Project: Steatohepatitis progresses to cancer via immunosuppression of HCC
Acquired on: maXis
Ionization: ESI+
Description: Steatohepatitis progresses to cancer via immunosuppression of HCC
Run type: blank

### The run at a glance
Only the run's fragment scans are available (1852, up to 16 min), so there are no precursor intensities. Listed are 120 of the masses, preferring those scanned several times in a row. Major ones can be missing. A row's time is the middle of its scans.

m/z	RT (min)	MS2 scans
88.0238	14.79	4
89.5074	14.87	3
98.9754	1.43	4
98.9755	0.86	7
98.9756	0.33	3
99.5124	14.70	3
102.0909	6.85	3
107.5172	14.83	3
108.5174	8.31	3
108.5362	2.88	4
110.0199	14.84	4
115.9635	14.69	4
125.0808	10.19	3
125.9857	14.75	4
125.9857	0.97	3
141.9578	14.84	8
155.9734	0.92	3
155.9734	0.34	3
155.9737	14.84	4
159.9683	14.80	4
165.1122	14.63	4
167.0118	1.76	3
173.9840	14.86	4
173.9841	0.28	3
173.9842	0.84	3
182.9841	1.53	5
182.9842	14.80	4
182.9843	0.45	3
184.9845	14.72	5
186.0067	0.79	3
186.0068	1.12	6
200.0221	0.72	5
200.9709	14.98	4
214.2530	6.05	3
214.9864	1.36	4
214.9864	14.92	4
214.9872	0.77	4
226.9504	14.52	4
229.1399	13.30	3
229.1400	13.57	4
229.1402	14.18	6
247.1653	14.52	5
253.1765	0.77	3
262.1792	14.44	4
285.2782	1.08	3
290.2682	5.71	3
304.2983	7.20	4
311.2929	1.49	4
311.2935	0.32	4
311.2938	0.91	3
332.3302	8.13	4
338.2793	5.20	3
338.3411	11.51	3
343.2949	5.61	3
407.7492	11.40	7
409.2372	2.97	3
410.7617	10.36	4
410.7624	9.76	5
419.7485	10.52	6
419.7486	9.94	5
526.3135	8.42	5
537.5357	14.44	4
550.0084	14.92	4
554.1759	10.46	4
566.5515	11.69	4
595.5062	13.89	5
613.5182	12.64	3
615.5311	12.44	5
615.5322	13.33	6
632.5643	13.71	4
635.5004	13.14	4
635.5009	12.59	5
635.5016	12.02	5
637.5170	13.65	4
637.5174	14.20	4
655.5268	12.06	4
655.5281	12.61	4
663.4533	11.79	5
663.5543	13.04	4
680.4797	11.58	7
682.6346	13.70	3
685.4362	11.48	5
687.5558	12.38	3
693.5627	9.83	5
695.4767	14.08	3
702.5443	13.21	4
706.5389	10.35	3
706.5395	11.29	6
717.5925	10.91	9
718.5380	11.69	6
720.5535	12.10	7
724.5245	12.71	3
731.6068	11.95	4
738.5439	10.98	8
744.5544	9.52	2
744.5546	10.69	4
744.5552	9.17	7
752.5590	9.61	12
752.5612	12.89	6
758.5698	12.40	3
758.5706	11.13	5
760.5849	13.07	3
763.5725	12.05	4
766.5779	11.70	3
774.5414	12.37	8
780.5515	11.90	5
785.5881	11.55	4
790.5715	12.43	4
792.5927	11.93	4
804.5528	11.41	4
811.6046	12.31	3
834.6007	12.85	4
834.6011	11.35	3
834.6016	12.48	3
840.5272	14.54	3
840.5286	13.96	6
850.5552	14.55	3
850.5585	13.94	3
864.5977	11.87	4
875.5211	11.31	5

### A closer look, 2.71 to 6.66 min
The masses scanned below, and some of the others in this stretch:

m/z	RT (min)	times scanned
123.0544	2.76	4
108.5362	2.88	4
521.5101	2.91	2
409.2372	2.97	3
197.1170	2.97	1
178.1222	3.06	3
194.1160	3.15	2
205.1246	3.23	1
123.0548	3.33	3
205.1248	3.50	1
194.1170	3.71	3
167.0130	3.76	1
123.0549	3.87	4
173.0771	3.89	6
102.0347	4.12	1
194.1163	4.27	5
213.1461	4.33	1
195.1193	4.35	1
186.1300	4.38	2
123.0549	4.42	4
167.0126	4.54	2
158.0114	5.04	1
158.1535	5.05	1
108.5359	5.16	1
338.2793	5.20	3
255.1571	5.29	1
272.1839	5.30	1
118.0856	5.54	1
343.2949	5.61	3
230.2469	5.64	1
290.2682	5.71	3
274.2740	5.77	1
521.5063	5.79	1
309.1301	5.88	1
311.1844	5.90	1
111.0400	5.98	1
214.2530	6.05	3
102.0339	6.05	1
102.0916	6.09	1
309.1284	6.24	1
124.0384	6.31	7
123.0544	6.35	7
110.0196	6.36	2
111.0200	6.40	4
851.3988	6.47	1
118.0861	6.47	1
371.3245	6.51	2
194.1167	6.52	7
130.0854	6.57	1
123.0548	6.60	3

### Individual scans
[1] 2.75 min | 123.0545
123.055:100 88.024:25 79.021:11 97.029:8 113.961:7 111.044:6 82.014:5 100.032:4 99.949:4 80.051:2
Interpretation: Ion formula probably C6H7N2O+. A better scan would help confirm this.

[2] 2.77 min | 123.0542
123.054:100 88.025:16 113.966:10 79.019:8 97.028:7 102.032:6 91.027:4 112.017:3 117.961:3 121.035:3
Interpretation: Ion formula probably C6H7N2O+. A better scan would help confirm this.

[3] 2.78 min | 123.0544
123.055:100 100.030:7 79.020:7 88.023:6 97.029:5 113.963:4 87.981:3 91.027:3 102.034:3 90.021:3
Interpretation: Ion formula probably C6H7N2O+. A better scan would help confirm this.

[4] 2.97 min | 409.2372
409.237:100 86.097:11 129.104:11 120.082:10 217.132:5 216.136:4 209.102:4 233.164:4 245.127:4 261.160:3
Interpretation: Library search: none. No formula scored well.

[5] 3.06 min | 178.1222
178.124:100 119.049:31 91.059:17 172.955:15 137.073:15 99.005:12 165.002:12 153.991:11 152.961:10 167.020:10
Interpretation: Ion formula probably C11H16NO+. A better scan would help confirm this.

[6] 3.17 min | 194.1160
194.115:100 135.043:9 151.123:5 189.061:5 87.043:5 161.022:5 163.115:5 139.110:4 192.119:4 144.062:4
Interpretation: Ion formula probably C11H16NO2+. A better scan would help confirm this.

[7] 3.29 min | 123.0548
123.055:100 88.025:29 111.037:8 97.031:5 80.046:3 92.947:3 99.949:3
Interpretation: Ion formula probably C6H7N2O+. A better scan would help confirm this.

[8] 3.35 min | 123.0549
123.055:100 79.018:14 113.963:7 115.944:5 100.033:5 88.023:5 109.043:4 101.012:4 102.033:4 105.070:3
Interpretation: Ion formula probably C6H7N2O+. A better scan would help confirm this.

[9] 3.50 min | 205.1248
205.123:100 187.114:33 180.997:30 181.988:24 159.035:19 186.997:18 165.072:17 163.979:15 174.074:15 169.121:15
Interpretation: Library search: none. No formula scored well. Losses from the precursor: H2O to 187.114.

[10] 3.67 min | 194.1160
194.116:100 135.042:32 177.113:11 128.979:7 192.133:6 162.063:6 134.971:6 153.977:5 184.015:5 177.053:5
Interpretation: Ion formula probably C11H16NO2+. A better scan would help confirm this.

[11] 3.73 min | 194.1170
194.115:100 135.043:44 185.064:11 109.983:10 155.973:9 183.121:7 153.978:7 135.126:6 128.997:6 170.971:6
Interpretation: Ion formula probably C11H16NO2+. A better scan would help confirm this.

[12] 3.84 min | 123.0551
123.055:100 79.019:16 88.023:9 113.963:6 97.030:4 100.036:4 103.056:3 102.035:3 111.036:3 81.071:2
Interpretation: Ion formula probably C6H7N2O+. A better scan would help confirm this.

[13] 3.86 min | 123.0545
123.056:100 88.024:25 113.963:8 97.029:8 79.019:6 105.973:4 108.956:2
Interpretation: Likely formula C6H6N2O ([M+H]+, ion C6H7N2O+).

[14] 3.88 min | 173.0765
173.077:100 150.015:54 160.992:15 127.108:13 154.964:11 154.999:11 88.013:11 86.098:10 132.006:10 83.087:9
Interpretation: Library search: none. No formula scored well.

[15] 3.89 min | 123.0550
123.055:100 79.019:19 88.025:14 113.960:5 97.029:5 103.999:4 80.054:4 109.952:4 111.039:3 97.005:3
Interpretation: Ion formula probably C6H7N2O+. A better scan would help confirm this.

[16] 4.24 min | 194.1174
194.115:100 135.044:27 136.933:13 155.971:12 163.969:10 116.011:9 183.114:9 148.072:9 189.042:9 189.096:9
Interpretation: Ion formula probably C11H16NO2+.

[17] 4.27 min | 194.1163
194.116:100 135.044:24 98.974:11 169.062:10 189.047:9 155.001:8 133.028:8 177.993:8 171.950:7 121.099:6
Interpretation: Ion formula probably C11H16NO2+. A better scan would help confirm this.

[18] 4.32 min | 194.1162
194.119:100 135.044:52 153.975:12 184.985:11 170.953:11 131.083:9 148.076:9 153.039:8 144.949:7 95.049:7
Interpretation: Ion formula probably C11H16NO2+. A better scan would help confirm this.

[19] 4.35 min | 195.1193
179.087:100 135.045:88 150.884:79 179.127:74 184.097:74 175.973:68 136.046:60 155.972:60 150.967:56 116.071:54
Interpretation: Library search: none. No formula scored well. Losses from the precursor: C3H9N to 136.046.

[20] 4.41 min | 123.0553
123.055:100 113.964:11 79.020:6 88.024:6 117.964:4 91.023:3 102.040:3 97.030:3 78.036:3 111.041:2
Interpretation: Ion formula probably C6H7N2O+. A better scan would help confirm this.

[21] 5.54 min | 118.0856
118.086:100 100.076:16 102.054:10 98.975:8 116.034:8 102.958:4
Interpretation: Ion formula C5H12NO2+; adduct and structure open.
Assigned peaks:
100.076: C5H10NO+ loss of H2O
102.054: C4H8NO2+ loss of CH4
118.086: C5H12NO2+ (precursor)

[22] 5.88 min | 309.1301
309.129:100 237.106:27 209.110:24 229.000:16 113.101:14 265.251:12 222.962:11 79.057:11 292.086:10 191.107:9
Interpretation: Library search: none. No formula scored well.

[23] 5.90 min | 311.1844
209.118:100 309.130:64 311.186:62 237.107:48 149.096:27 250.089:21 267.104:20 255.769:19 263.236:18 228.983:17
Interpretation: Ion formula probably C17H27O5+. This spectrum alone may not be enough to confirm it. Some main peaks are unassigned, so the spectrum may be mixed.

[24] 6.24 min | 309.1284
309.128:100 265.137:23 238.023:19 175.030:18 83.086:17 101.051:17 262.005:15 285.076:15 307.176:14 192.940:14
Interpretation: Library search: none. No formula scored well. Losses from the precursor: CO2 to 265.137.

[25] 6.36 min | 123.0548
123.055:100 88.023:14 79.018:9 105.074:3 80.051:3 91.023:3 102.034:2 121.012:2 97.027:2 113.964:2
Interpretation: Ion formula probably C6H7N2O+. A better scan would help confirm this.

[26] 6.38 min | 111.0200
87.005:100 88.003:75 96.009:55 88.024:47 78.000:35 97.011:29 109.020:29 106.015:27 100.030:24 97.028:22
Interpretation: Ion formula probably C2H8O3P+. A better scan would help confirm this. Some main peaks are unassigned, so the spectrum may be mixed.

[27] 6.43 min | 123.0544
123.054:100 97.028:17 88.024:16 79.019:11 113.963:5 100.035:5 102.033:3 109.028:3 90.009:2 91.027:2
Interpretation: Ion formula probably C6H7N2O+. A better scan would help confirm this.

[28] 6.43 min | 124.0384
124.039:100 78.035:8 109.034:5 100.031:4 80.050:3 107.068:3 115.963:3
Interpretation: Ion formula C6H6NO2+; adduct and structure open. A better scan would help confirm this.

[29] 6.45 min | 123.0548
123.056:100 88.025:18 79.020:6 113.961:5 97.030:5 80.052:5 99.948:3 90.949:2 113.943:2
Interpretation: Ion formula probably C6H7N2O+. A better scan would help confirm this.

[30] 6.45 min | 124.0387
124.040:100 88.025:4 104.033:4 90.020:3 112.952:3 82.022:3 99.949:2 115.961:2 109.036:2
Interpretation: Ion formula probably C6H6NO2+. A better scan would help confirm this.

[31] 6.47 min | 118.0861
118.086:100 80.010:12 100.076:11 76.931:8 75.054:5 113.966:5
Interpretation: Ion formula C5H12NO2+; adduct and structure open.

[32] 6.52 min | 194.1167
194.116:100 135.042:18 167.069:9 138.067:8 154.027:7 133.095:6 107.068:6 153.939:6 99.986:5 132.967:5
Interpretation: Ion formula probably C11H16NO2+. A better scan would help confirm this.

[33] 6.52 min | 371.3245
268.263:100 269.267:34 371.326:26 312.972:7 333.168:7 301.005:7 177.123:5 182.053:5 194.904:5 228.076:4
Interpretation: Ion formula C21H43N2O3+; adduct and structure open. A better scan would help confirm this.
Assigned peaks:
177.123: C7H17N2O3+
268.263: C17H34NO+
371.326: C21H43N2O3+ (precursor)

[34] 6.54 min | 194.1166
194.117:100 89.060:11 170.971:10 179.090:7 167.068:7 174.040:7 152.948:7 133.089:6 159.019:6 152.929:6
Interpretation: Ion formula probably C11H16NO2+. A better scan would help confirm this.

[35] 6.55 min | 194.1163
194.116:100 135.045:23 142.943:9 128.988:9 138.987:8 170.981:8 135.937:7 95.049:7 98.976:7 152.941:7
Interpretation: Ion formula probably C11H16NO2+. A better scan would help confirm this.

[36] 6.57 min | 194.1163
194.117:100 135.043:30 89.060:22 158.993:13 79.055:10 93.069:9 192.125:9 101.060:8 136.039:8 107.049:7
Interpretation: Likely formula C11H15NO2 ([M+H]+, ion C11H16NO2+). A better scan would help confirm this.
Assigned peaks:
79.055: C6H7+
93.069: C7H9+
101.060: C5H9O2+ loss of C6H7N
107.049: C7H7O+ loss of C4H9NO
135.043: C8H7O2+ loss of C3H9N
136.039: C7H6NO2+ loss of C4H10
194.117: C11H16NO2+ (precursor)
Chance of each structure for C11H15NO2 [M+H]+:
1,3-Benzodioxolylbutanamine, CCC(N)Cc1ccc2c(c1)OCO2, p=13%
CC(N)CCc1ccc2cc1OCO2, p=3%
other, p=84%

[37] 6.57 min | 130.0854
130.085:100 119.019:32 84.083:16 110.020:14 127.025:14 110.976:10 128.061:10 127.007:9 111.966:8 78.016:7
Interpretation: Ion formula C6H12NO2+; adduct and structure open. A better scan would help confirm this.

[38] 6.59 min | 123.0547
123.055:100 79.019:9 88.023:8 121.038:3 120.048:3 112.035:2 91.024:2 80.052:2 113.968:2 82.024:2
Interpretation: Likely formula C6H6N2O ([M+H]+, ion C6H7N2O+).

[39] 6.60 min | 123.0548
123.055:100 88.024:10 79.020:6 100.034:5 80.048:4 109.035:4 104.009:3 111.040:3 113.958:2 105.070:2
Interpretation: Ion formula probably C6H7N2O+. A better scan would help confirm this.

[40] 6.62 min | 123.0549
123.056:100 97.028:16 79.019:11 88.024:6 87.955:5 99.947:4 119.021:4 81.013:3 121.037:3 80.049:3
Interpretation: Likely formula C6H6N2O ([M+H]+, ion C6H7N2O+).

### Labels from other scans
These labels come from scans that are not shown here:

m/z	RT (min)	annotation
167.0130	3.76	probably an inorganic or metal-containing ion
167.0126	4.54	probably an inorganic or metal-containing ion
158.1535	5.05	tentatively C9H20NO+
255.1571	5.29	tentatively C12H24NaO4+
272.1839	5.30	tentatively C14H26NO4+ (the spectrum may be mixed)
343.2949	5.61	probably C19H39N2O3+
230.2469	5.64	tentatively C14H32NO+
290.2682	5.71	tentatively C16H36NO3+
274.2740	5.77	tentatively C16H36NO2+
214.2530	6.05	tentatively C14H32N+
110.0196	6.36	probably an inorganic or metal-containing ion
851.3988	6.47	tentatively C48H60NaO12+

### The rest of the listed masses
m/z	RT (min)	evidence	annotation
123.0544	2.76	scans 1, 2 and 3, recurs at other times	tentatively C6H7N2O+ (perhaps background, or a peak's tail)
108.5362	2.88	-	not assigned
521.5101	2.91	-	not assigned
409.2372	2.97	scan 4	not assigned
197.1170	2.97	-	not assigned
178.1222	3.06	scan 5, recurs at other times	tentatively C11H16NO+ (perhaps background, or a peak's tail)
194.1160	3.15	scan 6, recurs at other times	tentatively C11H16NO2+ (perhaps background, or a peak's tail)
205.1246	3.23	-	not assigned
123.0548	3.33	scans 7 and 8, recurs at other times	tentatively C6H7N2O+ (perhaps background, or a peak's tail)
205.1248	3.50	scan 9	not assigned
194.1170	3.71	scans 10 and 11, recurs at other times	tentatively C11H16NO2+ (perhaps background, or a peak's tail)
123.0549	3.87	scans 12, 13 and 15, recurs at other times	probably C6H6N2O [M+H]+ (perhaps background, or a peak's tail)
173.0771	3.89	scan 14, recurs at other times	not assigned (perhaps background, or a peak's tail)
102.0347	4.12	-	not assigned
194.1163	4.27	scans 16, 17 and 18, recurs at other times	tentatively C11H16NO2+ (perhaps background, or a peak's tail)
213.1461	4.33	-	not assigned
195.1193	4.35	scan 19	not assigned
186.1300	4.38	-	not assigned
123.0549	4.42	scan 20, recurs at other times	tentatively C6H7N2O+ (perhaps background, or a peak's tail)
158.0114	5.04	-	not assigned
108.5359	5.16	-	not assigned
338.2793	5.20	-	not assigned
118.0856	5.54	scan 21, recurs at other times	C5H12NO2+ (perhaps background, or a peak's tail)
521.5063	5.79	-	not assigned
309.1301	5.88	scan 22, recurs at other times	not assigned (perhaps background, or a peak's tail)
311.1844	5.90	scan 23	tentatively C17H27O5+ (the spectrum may be mixed)
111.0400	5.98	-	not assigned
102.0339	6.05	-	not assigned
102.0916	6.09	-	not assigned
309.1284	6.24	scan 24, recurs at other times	not assigned (perhaps background, or a peak's tail)
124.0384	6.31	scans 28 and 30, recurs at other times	probably C6H6NO2+ (perhaps background, or a peak's tail)
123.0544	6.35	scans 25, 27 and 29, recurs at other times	tentatively C6H7N2O+ (perhaps background, or a peak's tail)
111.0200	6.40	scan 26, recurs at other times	tentatively C2H8O3P+ (the spectrum may be mixed) (perhaps background, or a peak's tail)
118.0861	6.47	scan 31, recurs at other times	probably C5H12NO2+ (perhaps background, or a peak's tail)
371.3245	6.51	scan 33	probably C21H43N2O3+
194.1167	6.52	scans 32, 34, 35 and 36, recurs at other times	probably C11H15NO2 [M+H]+ (perhaps background, or a peak's tail)
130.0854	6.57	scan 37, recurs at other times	probably C6H12NO2+ (perhaps background, or a peak's tail)
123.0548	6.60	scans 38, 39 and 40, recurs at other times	probably C6H6N2O [M+H]+ (perhaps background, or a peak's tail)